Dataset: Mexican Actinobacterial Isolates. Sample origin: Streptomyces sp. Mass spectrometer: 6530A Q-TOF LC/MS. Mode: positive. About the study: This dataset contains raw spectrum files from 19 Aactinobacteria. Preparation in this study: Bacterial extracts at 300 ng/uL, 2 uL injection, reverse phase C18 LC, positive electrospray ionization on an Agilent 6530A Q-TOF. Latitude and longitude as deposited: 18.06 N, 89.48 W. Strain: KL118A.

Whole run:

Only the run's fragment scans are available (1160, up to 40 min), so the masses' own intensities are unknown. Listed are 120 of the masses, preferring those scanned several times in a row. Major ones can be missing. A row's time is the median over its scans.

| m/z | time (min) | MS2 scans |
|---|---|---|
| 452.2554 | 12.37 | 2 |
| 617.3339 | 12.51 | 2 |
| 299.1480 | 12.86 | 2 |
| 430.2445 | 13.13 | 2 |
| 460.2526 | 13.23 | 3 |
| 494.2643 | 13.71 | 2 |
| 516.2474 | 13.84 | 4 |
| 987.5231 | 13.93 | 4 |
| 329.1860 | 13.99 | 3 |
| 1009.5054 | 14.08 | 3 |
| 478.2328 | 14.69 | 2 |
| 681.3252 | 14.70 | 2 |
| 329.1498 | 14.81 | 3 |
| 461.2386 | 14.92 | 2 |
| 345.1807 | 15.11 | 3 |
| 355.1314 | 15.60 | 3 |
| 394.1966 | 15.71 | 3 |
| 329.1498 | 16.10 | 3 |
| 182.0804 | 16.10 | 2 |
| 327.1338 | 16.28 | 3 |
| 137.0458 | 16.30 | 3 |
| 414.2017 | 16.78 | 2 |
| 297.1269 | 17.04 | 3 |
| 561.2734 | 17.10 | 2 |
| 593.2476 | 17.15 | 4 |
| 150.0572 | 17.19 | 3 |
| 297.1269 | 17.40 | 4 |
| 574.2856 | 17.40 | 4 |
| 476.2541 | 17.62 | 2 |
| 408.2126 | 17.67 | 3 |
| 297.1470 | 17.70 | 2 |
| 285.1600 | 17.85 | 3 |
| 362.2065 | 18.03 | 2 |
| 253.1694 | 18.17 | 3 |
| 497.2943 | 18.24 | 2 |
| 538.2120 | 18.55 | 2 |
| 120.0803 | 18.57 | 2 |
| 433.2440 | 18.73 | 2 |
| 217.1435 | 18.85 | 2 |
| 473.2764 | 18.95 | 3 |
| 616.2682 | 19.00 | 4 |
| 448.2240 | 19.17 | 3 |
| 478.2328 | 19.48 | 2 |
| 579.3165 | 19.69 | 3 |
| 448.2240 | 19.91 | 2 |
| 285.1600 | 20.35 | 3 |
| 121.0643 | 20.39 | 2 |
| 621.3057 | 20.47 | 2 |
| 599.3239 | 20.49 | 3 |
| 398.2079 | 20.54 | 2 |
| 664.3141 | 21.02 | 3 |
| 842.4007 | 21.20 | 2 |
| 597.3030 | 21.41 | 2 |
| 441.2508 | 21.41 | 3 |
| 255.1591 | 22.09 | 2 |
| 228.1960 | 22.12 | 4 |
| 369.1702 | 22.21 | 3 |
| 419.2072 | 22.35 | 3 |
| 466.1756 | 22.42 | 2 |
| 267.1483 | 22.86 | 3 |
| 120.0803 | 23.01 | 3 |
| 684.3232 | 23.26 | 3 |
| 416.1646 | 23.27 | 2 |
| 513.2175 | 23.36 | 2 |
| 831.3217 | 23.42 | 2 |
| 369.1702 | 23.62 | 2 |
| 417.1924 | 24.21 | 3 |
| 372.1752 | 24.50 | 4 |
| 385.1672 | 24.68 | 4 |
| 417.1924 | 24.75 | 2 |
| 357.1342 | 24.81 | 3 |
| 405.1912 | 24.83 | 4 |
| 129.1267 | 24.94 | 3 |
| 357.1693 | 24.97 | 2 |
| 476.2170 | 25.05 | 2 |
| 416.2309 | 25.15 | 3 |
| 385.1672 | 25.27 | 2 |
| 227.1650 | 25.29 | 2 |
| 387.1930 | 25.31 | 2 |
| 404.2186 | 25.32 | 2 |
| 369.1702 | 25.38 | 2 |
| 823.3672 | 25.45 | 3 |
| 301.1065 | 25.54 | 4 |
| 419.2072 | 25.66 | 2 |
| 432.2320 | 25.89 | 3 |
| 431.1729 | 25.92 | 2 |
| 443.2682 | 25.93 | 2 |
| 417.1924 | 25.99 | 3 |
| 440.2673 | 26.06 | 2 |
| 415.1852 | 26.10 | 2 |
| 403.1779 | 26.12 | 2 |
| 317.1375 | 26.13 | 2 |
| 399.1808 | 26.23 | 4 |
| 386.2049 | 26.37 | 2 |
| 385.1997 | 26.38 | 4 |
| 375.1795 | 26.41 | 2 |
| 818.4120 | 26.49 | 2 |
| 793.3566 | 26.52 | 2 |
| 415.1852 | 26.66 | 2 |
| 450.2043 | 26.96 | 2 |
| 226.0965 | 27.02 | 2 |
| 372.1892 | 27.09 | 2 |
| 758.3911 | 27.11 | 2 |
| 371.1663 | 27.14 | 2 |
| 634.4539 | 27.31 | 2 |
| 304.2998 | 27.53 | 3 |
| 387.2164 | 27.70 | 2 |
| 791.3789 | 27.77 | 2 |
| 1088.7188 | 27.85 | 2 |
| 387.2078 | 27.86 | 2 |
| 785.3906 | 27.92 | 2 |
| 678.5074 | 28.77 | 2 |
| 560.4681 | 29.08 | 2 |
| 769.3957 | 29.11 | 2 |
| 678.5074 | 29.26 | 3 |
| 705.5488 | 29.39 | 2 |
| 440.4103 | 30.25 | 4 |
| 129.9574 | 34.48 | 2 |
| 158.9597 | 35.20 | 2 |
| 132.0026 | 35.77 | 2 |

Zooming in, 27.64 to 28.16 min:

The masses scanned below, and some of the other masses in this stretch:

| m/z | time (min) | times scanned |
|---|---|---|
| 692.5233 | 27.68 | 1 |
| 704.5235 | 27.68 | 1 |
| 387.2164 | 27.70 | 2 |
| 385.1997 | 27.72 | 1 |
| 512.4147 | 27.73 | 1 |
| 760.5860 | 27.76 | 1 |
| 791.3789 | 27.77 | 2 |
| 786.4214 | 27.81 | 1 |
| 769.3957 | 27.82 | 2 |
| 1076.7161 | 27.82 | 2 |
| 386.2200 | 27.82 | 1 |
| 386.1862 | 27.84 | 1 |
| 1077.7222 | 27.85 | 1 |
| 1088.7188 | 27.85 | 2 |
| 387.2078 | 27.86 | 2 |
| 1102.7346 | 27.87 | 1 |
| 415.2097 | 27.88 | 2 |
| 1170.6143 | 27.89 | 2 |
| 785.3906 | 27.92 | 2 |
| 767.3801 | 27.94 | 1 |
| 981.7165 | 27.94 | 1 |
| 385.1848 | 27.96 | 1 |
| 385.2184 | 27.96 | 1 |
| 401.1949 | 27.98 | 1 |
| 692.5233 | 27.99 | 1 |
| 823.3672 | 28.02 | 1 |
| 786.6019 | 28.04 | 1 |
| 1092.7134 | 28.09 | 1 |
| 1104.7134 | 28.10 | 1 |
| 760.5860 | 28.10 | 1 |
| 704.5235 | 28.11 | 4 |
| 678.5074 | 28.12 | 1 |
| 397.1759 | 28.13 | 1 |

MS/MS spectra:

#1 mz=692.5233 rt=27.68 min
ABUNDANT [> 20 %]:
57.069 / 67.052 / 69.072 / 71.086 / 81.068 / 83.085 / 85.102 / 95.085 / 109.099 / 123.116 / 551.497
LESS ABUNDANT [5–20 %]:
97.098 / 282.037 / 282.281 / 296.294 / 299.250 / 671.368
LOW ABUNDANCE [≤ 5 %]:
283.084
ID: PE 32:0, C37H74NO8P, [M+H]+; phosphatidylethanolamine by its class-specific fragments.
Peak assignments: 296.294 C19H38NO+; 282.281 C18H36NO+; 123.116 C9H15+; 109.099 C8H13+; 95.085 C7H11+; 85.102 C6H13+; 83.085 C6H11+; 81.068 C6H9+; 71.086 C5H11+; 57.069 C4H9+

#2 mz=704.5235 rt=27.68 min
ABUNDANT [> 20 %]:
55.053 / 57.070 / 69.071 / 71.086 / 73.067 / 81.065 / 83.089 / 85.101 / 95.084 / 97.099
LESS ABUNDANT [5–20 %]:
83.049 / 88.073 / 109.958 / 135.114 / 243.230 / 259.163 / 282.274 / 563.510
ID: Composition C38H75NO8P+; not identified further.
Peak assignments: 563.510 C33H72O4P+ (loss of C5H3NO4); 243.230 C15H31O2+; 95.084 C7H11+; 85.101 C6H13+; 83.049 C5H7O+; 71.086 C5H11+; 69.071 C5H9+; 57.070 C4H9+; 55.053 C4H7+

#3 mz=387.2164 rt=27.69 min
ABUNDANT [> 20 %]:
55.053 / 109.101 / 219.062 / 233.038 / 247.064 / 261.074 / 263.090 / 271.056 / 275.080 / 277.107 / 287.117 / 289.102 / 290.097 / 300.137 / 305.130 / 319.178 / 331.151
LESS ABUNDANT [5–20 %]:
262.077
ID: Best ion formula, uncertain: C23H31O5+. Much of the strong signal is not assigned to this ion.

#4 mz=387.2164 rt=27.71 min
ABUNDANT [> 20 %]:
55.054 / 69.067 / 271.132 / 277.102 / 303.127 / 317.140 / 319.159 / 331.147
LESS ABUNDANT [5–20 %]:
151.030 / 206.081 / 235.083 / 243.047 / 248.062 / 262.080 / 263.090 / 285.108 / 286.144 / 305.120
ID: Best ion formula, uncertain: C23H31O5+. Much of the strong signal is not assigned to this ion.

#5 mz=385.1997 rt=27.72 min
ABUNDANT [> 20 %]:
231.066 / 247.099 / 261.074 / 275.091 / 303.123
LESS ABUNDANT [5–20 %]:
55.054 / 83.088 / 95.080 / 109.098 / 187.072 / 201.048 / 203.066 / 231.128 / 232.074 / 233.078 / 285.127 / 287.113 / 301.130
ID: Best ion formula, uncertain: C23H29O5+. This scan alone may not settle the call.
Peak assignments: 303.123 C17H19O5+ (loss of C6H10); 285.127 C21H17O+; 275.091 C15H15O5+ (loss of C8H14); 261.074 C14H13O5+ (loss of C9H16); 233.078 C13H13O4+ (loss of C10H16O); 231.066 C13H11O4+ (loss of C10H18O); 55.054 C4H7+

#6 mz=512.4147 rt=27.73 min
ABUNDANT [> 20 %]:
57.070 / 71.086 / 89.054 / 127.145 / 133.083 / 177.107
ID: Best ion formula, uncertain: C26H58NO8+. Much of the strong signal is not assigned to this ion.

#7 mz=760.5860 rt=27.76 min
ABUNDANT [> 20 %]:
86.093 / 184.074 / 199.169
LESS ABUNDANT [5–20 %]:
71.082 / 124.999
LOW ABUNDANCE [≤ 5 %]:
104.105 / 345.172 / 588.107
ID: Fragments are those of a phosphatidylcholine. Mass fits PC 34:1, C42H82NO8P, as [M+H]+.
Peak assignments: 199.169 C12H23O2+; 124.999 C2H6O4P+

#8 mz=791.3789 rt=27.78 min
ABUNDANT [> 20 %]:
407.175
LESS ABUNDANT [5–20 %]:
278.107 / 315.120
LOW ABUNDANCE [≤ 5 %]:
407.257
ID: Best ion formula, uncertain: C46H56NaO10+.

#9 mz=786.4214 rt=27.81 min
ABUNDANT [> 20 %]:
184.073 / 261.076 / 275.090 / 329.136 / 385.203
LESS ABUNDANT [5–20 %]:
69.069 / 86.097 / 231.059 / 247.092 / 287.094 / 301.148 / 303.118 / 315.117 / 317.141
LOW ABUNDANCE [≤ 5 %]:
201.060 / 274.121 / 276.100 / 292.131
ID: Small ions: 86.097 C5H12N+, 69.069 C5H9+. Formula: undetermined. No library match.

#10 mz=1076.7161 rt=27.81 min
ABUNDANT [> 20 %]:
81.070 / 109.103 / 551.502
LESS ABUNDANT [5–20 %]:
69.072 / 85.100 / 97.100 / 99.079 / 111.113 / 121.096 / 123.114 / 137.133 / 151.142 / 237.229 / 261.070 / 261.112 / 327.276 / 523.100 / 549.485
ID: Small ions: 121.096 C4H13N2O2+, 97.100 C7H13+, 85.100 C6H13+. Formula: undetermined. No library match.

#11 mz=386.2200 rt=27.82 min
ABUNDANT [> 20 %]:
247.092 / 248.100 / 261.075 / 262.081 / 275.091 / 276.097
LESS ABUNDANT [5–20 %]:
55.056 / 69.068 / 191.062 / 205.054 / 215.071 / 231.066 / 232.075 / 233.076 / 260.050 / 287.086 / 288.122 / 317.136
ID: Small ions: 69.068 C5H9+, 55.056 C4H7+. Formula: undetermined. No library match.

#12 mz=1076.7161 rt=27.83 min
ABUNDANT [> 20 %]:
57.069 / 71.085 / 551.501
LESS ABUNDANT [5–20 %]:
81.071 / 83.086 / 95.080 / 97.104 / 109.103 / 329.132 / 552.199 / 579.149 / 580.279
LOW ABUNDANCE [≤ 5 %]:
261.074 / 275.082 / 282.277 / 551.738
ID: Small ions: 109.103 C8H13+, 83.086 C6H11+, 81.071 C6H9+, 71.085 C5H11+, 57.069 C4H9+. Formula: undetermined. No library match.

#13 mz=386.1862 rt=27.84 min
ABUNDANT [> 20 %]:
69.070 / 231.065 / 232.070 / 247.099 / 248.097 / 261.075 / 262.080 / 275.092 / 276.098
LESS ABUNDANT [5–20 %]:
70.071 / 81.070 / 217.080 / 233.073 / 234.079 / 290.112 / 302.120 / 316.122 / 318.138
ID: Small ions: 69.070 C5H9+. Formula: undetermined. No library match.

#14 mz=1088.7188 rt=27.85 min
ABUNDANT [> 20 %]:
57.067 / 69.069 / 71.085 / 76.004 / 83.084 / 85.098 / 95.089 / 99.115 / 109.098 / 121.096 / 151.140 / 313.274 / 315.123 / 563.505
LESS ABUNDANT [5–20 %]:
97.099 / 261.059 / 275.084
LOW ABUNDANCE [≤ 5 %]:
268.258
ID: Small ions: 99.115 C7H15+, 83.084 C6H11+, 71.085 C5H11+, 69.069 C5H9+. Formula: undetermined. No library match.

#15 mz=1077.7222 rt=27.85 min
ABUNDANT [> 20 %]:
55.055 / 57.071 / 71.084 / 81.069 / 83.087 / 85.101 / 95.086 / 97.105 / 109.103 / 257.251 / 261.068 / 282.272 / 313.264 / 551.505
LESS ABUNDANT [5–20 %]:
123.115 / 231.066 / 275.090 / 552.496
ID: Small ions: 109.103 C8H13+, 85.101 C6H13+, 83.087 C6H11+, 71.084 C5H11+, 57.071 C4H9+, 55.055 C4H7+. Formula: undetermined. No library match.

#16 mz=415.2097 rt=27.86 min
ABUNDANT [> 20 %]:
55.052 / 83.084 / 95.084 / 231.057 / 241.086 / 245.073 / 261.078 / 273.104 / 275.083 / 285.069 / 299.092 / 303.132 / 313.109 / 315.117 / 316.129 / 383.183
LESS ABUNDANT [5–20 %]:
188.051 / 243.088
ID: Neutral losses: CH4O to 383.183. Small ions: 83.084 C6H11+. Formula: undetermined. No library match.

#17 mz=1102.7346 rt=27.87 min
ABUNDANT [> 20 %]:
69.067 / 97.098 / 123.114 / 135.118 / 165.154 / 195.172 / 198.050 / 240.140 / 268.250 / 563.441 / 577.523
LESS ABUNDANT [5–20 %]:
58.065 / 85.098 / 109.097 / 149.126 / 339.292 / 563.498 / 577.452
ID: Small ions: 135.118 C10H15+, 58.065 C3H8N+. Formula: undetermined. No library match.

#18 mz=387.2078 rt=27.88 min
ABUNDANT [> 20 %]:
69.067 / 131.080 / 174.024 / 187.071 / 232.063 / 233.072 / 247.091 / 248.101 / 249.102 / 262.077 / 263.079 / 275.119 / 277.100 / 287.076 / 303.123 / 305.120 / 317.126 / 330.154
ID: Small ions: 131.080 C5H11N2O2+. Formula: undetermined. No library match.

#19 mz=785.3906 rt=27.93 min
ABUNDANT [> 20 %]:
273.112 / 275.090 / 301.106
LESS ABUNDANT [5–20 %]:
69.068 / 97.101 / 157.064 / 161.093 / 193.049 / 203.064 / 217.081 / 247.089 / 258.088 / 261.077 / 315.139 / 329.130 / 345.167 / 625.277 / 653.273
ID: Small ions: 97.101 C7H13+, 69.068 C5H9+. Formula: undetermined. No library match.

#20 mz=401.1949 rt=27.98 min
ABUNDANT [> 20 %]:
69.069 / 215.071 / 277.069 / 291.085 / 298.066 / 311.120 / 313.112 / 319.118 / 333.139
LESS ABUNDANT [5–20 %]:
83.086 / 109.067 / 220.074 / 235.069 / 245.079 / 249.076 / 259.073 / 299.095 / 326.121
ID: Best ion formula, uncertain: C23H29O6+.
Peak assignments: 319.118 C17H19O6+ (loss of C6H10); 291.085 C15H15O6+ (loss of C8H14); 277.069 C14H13O6+ (loss of C9H16); 249.076 C13H13O5+ (loss of C10H16O); 245.079 C14H13O4+ (loss of C9H16O2); 215.071 C13H11O3+ (loss of C10H18O3); 83.086 C6H11+; 69.069 C5H9+

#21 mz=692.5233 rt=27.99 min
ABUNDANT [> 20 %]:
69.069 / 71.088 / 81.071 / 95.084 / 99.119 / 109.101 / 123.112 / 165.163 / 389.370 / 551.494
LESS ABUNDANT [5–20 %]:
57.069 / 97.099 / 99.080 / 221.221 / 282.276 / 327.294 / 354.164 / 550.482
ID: Composition C37H75NO8P+; not identified further.
Peak assignments: 550.482 C34H64NO4+; 282.276 C18H36NO+; 165.163 C12H21+; 109.101 C8H13+; 99.080 C6H11O+; 97.099 C7H13+; 95.084 C7H11+; 81.071 C6H9+; 69.069 C5H9+; 57.069 C4H9+

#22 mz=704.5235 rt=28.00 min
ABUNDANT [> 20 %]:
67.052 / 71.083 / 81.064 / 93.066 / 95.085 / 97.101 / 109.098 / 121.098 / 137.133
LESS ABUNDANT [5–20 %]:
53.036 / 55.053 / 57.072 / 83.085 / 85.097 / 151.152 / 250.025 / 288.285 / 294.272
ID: Ion C38H75NO8P+, likely [M+NH4]+ of C38H71O8P; structure open.

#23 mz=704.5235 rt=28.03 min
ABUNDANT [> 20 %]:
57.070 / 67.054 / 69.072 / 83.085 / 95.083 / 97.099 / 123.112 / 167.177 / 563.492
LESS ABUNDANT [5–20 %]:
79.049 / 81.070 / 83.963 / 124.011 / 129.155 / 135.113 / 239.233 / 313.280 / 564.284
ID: Ion C38H75NO8P+, likely [M+NH4]+ of C38H71O8P; structure open. Likely class: Glycerophospholipids.
Chance of each structure: CCCCC=CCCCCCCCCCC(=O)OC(COC(=O)CCCCCCCCCC=CCCCCCC)COP(=O)(O)OC as [M+NH4]+ (0.14); CCCCCCCCCCCCCCCC(=O)OCC(COP(=O)(O)OCCN)OC(=O)CCCCCCCC1CC1CCCCCC as [M+H]+ (0.04); CCCCCCC=CCCCCCCCC(=O)OCC(COP(=O)(O)OC)OC(=O)CCCCCCCC=CCCCCCCCC as [M+NH4]+ (0.03); something else (0.79)
Peak assignments: 83.085 C6H11+; 81.070 C6H9+; 69.072 C5H9+; 67.054 C5H7+; 57.070 C4H9+

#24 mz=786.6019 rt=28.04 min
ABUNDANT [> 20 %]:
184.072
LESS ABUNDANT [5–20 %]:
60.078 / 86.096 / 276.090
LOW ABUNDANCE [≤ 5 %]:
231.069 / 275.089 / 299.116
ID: PC 36:2, C44H84NO8P, [M+H]+; phosphatidylcholine by its class-specific fragments. Only the total of carbons and double bonds is known.
Peak assignments: 184.072 C5H15NO4P+; 86.096 C5H12N+

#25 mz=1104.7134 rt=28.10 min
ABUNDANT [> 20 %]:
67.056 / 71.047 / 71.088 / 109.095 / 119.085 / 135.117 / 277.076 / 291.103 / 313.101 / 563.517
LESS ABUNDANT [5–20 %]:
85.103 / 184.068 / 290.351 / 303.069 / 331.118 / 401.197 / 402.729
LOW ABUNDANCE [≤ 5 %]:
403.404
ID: Small ions: 85.103 C6H13+, 67.056 C5H7+. Formula: undetermined. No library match.

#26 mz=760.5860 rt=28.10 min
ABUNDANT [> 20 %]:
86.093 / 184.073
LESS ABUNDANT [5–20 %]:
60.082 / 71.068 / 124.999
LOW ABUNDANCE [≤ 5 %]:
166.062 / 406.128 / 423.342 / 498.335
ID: [M+H]+ of PC 34:1, C42H82NO8P (rule-based lipid annotation). Only the total of carbons and double bonds is known.
Peak assignments: 124.999 C2H6O4P+; 60.082 C3H10N+

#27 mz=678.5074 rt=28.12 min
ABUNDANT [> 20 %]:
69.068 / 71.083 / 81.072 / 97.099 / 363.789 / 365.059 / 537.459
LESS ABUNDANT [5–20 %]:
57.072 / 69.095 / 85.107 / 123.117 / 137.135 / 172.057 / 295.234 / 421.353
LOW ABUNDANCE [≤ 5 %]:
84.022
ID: Best ion formula, uncertain: C36H73NO8P+.

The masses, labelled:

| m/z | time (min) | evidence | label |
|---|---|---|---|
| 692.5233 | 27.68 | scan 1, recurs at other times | PE 32:0, C37H74NO8P [M+H]+ (perhaps background, or a peak's tail) |
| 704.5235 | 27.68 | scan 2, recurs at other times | C38H75NO8P+ (perhaps background, or a peak's tail) |
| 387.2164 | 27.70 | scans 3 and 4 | tentatively C23H31O5+ (the spectrum may be mixed) |
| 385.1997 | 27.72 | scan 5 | tentatively C23H29O5+ |
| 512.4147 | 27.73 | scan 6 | tentatively C26H58NO8+ (the spectrum may be mixed) |
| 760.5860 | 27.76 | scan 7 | PC 34:1, C42H82NO8P [M+H]+ |
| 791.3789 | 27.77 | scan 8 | tentatively C46H56NaO10+ |
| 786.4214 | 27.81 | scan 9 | no label |
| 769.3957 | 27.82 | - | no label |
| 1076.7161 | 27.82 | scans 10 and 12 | no label |
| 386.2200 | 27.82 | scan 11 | no label |
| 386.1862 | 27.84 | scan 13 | no label |
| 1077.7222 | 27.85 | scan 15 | no label |
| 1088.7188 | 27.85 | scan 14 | no label |
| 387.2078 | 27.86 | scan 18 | no label |
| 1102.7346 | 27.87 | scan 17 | no label |
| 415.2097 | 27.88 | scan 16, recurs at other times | no label (perhaps background, or a peak's tail) |
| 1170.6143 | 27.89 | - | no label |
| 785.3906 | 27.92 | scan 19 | no label |
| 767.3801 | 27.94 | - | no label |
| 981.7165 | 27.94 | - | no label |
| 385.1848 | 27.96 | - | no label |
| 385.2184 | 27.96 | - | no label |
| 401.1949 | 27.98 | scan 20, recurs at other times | tentatively C23H29O6+ (perhaps background, or a peak's tail) |
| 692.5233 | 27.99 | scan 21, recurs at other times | C37H75NO8P+ (perhaps background, or a peak's tail) |
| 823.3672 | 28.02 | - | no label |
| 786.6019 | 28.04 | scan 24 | PC 36:2, C44H84NO8P [M+H]+ |
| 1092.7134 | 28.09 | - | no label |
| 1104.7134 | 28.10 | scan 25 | no label |
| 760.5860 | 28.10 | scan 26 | PC 34:1, C42H82NO8P [M+H]+ |
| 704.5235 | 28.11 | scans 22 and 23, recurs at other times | probably C38H71O8P [M+NH4]+ (perhaps background, or a peak's tail) |
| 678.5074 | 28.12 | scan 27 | tentatively C36H73NO8P+ |
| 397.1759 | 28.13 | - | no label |